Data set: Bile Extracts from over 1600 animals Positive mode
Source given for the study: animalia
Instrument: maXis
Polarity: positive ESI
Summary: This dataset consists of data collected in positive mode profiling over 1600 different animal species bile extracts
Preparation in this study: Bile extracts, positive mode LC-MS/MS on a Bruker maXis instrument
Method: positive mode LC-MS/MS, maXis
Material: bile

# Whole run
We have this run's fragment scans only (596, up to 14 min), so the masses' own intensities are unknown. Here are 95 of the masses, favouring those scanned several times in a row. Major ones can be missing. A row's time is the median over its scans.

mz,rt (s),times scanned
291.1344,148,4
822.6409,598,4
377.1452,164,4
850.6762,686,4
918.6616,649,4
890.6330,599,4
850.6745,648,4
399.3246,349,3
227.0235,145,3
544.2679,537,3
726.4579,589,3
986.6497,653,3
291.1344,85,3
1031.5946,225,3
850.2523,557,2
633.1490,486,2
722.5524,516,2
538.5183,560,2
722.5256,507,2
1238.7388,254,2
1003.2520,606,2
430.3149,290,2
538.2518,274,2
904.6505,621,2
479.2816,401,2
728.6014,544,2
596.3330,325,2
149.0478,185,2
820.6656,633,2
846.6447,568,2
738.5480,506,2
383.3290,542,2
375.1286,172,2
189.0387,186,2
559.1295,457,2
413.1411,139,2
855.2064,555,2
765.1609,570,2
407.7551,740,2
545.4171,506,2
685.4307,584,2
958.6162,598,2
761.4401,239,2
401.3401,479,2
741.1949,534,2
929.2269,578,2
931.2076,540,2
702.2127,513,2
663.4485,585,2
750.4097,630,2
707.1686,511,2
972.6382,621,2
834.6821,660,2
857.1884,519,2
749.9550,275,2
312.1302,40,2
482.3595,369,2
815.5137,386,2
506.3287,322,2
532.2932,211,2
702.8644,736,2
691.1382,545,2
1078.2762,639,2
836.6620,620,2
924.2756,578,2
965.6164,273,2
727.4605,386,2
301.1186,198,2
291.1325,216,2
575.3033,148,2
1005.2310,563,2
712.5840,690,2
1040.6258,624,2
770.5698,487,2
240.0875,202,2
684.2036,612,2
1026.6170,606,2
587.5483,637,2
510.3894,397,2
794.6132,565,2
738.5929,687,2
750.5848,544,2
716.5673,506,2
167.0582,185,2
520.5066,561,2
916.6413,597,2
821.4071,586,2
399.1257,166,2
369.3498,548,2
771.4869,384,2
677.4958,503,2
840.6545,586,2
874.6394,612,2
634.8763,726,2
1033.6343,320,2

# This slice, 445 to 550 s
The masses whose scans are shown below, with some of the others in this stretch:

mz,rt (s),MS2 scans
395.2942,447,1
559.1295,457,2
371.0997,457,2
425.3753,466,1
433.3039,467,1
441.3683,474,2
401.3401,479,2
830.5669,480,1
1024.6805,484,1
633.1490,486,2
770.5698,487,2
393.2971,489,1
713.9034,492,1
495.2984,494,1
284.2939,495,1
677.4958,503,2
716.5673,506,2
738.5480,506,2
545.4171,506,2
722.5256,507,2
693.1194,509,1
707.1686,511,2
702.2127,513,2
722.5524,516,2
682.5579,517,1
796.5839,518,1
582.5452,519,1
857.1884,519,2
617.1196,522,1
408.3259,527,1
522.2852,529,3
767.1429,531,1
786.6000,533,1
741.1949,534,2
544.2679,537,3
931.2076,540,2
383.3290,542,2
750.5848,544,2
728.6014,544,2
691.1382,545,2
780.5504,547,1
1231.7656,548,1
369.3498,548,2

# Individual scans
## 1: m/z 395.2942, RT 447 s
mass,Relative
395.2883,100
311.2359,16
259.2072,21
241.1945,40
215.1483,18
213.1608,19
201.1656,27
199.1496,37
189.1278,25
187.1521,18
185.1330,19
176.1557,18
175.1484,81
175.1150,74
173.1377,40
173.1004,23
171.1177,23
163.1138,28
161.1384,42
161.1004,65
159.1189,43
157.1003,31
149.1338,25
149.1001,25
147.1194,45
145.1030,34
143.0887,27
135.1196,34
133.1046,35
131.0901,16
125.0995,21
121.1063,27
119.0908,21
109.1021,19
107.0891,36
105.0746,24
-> Low-mass fragments fit 171.1177 C13H15+, 149.1338 C11H17+, 109.1021 C8H13+. No formula scored well. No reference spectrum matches.

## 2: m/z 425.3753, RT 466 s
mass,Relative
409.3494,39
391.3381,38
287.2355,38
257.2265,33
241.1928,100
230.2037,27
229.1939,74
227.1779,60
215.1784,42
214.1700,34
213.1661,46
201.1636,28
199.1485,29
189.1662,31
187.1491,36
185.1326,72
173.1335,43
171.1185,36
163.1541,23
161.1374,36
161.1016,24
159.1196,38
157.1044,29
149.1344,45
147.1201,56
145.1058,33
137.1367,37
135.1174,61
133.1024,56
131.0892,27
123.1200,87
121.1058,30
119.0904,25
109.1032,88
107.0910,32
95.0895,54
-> Composition C30H49O+; not identified further. A better scan would help confirm this.

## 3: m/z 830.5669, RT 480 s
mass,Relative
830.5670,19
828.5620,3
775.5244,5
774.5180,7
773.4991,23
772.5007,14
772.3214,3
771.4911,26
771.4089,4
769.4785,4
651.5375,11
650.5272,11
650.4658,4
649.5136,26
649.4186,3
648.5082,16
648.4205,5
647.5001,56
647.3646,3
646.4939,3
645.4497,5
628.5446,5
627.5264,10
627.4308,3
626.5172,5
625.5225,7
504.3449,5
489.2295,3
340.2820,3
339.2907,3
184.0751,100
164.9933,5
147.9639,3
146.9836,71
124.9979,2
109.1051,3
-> Composition C46H82NNaO8P+; not identified further. Likely class: Glycerophospholipids.
Peak formulas, by exact mass: 773.4991 = C42H73NNaO8P+• | 772.5007 = C43H74NaO8P+• | 771.4911 = C43H73NaO8P+ (C3H9N lost) | 648.5082 = C37H72NNaO4P+ (C9H10O4 lost) | 164.9933 = C2H7NaO5P+ | 146.9836 = C4H4O4P+

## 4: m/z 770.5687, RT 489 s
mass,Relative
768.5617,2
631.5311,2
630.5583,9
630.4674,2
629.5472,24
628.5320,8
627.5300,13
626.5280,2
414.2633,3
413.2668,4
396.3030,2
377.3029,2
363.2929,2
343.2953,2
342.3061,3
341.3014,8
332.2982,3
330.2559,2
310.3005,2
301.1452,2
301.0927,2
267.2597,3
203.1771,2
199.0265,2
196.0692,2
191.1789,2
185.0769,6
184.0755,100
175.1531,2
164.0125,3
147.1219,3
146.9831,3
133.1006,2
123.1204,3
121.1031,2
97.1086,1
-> Composition C43H81NO8P+; not identified further. Likely class: Glycerophospholipids.
Peak formulas, by exact mass: 630.5583 = C37H77NO4P+ (C6H4O4 lost) | 628.5320 = C40H70NO4+ | 413.2668 = C19H42O7P+ | 184.0755 = C12H10NO+

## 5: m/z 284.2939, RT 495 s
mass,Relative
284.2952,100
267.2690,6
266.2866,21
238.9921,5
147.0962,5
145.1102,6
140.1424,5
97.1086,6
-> Likely formula C18H37NO ([M+H]+, ion C18H38NO+).
Peak formulas, by exact mass: 284.2952 = C18H38NO+ precursor | 267.2690 = C18H35O+ (NH3 lost) | 266.2866 = C18H36N+ (H2O lost)

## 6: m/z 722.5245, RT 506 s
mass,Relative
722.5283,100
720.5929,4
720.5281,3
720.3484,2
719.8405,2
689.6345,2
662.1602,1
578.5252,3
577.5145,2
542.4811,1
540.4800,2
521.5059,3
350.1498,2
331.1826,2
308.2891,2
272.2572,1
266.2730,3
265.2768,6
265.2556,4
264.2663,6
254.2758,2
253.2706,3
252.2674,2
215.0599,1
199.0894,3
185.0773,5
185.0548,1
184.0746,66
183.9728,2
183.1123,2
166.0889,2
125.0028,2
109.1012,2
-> Tentatively the lipid SM 36:6;O2 (C41H73N2O6P, [M+H]+). What was isolated is the M+1 isotope of that ion.

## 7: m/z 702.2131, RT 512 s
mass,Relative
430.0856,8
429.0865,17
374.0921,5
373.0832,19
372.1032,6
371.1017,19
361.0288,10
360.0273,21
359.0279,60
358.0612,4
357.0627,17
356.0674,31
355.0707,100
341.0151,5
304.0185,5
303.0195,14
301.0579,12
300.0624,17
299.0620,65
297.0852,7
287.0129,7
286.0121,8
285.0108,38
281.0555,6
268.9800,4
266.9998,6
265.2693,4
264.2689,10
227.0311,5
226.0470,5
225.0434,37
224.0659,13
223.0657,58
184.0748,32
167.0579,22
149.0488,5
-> Reads as siloxane background ion.

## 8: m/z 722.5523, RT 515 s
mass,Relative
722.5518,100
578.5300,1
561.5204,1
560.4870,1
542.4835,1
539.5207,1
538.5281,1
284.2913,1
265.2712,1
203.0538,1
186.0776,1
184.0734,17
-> Formula candidates: C40H77NNaO8+, score 0.18. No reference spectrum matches.

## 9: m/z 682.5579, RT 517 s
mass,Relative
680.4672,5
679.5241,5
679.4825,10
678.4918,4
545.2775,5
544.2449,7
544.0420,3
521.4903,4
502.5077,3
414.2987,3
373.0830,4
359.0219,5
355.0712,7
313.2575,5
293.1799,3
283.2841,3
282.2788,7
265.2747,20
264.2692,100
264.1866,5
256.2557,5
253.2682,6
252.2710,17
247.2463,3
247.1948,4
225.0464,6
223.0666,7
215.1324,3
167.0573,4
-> Tentatively the lipid HexCer 34:1;O2 (C40H77NO8, [M+H-H2O]+).
Peak formulas, by exact mass: 282.2788 = C18H36NO+ | 264.2692 = C18H34N+ | 252.2710 = C17H34N+

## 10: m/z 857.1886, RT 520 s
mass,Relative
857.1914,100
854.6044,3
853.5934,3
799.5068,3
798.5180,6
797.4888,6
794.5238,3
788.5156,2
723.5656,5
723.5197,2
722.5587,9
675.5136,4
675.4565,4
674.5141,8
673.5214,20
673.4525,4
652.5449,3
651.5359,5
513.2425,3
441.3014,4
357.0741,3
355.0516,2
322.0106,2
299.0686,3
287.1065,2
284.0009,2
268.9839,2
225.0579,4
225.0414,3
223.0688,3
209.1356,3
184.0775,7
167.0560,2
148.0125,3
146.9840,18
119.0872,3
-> Reads as siloxane background ion. A better scan would help confirm this.

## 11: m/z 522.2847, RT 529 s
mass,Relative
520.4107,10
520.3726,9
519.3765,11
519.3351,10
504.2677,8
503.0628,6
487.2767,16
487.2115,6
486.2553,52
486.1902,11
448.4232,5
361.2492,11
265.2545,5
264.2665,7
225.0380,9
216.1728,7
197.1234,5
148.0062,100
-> Likely formula C26H45NO6S ([M+Na]+, ion C26H45NNaO6S+). Likely class: Steroids and steroid derivatives.
Peak formulas, by exact mass: 265.2545 = C18H33O+ | 264.2665 = C16H35NNa+ | 216.1728 = C13H23NNa+ | 148.0062 = C4H6NO3S+
Possible structures for C26H45NO6S [M+Na]+ (probability): Taurodeoxycholic acid, CC(CCC(=O)NCCS(=O)(=O)O)C1CCC2C3CCC4CC(O)CCC4(C)C3CC(O)C12C: 13% | CC(CCC(=O)NCCS(=O)(=O)O)C1CCC2C1C(C)CC1C2C(O)CC2CC(O)CCC21C: 4% | other: 83%

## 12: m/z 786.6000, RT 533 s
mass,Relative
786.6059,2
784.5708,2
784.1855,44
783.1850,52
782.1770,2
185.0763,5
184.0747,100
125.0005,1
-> phosphatidylcholine; PC 36:2; C44H84NO8P; [M+H]+.
Peak formulas, by exact mass: 786.6059 = C44H85NO8P+ precursor | 184.0747 = C5H15NO4P+

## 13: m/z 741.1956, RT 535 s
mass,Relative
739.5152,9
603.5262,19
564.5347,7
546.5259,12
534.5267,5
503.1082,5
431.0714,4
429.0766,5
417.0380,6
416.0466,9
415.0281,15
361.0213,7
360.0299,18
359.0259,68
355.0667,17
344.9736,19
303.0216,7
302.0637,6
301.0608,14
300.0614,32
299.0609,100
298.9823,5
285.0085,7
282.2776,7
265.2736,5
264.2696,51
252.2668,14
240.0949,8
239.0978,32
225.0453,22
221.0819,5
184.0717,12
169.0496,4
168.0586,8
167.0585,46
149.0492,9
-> Reads as siloxane background ion.

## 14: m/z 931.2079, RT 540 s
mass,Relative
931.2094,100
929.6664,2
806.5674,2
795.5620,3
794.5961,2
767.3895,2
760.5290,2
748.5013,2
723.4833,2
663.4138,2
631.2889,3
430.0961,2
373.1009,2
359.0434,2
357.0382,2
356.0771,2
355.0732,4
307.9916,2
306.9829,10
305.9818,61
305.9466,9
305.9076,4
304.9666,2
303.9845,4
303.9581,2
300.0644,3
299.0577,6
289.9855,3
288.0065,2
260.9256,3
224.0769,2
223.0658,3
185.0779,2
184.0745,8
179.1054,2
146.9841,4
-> Reads as siloxane background ion. A better scan would help confirm this.

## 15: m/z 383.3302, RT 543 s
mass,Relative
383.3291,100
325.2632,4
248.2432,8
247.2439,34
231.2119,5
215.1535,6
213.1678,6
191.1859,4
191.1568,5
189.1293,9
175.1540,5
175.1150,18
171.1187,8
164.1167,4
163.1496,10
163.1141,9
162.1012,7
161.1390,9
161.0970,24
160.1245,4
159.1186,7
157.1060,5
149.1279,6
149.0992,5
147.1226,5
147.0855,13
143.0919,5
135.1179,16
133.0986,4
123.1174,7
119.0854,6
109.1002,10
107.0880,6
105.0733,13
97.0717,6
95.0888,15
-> Composition C27H43O+; not identified further. A better scan would help confirm this.

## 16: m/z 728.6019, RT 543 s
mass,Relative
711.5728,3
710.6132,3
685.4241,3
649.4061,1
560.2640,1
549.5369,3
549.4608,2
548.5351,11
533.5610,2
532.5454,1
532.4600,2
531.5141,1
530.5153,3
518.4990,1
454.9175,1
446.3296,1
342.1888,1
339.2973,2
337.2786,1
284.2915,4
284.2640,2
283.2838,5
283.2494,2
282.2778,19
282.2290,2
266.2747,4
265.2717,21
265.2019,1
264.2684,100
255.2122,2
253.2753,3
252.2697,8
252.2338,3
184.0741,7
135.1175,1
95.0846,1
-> Lipid: HexCer 18:1;O2/18:0 (C42H81NO8, [M+H]+).
Peak formulas, by exact mass: 548.5351 = C40H68+• | 264.2684 = C18H34N+ | 252.2697 = C17H34N+

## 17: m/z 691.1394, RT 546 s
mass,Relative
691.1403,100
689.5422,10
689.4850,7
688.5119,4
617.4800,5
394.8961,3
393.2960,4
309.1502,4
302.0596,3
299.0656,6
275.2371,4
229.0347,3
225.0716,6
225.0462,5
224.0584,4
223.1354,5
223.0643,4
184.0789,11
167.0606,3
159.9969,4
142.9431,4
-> Reads as inorganic or metal-containing ion. A better scan would help confirm this.

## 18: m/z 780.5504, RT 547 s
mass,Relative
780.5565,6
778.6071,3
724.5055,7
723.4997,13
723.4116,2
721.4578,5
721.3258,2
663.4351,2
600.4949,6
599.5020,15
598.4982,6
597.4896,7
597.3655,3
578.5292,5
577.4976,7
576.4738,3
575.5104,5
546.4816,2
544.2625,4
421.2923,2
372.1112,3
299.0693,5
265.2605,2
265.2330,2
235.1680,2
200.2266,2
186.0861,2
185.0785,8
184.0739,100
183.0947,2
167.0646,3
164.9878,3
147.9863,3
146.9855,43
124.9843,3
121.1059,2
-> Lipid PC 36:5 (C44H78NO8P, [M+H]+); chains and positions are not fixed.
Peak formulas, by exact mass: 780.5565 = C44H79NO8P+ precursor | 723.4997 = C41H72O8P+ (C3H7N lost) | 599.5020 = C39H67O4+ (C5H12NO4P lost) | 184.0739 = C5H15NO4P+ | 146.9855 = C4H4O4P+

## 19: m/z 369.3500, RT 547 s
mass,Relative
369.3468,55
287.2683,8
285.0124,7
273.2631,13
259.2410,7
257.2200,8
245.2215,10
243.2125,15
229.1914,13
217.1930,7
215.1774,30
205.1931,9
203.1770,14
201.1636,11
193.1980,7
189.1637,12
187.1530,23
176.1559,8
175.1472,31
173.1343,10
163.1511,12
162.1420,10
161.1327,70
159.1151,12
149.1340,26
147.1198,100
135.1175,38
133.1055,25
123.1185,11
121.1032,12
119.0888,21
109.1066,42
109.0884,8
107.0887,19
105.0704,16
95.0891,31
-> Low-mass fragments fit 161.1327 C12H17+, 149.1340 C11H17+, 135.1175 C10H15+, 105.0704 C8H9+. No formula scored well. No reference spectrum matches.

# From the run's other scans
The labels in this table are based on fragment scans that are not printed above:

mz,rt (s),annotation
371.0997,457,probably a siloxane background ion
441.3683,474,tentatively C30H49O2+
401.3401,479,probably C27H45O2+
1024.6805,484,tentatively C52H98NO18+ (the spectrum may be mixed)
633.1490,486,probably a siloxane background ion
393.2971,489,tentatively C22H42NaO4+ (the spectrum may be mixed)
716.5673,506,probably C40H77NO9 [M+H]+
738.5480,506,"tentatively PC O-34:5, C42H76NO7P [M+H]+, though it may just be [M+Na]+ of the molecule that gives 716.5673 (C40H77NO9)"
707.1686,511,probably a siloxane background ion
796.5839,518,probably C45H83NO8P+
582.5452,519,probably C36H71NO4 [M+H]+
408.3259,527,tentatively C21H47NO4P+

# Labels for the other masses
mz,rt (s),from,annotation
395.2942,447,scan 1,unknown
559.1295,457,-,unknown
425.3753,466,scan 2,probably C30H49O+
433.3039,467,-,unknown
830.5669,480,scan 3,C46H82NNaO8P+
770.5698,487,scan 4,C43H81NO8P+
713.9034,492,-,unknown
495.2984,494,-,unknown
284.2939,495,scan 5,probably C18H37NO [M+H]+
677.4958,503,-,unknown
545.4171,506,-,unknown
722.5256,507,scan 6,perhaps an isotope peak of C41H74N2O6P+
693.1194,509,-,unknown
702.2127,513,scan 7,probably a siloxane background ion
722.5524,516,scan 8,unknown
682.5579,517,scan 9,"tentatively HexCer 34:1;O2, C40H77NO8 [M+H-H2O]+"
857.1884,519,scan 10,probably a siloxane background ion
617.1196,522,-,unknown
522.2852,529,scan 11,probably C26H45NO6S [M+Na]+
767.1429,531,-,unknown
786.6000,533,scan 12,"PC 36:2, C44H84NO8P [M+H]+"
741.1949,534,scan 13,probably a siloxane background ion
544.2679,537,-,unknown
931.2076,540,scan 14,probably a siloxane background ion
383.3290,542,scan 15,probably C27H43O+
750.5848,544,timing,probably [M+Na]+ of the molecule that gives 728.6014 (HexCer 18:1;O2/18:0)
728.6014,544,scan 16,"HexCer 18:1;O2/18:0, C42H81NO8 [M+H]+"
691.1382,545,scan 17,probably an inorganic or metal-containing ion
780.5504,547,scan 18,"PC 36:5, C44H78NO8P [M+H]+"
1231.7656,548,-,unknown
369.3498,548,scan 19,unknown

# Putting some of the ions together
- At 544 s, 2 masses probably come from one molecule, HexCer 18:1;O2/18:0 (C42H81NO8): 728.6014 [M+H]+ and 750.5848 [M+Na]+.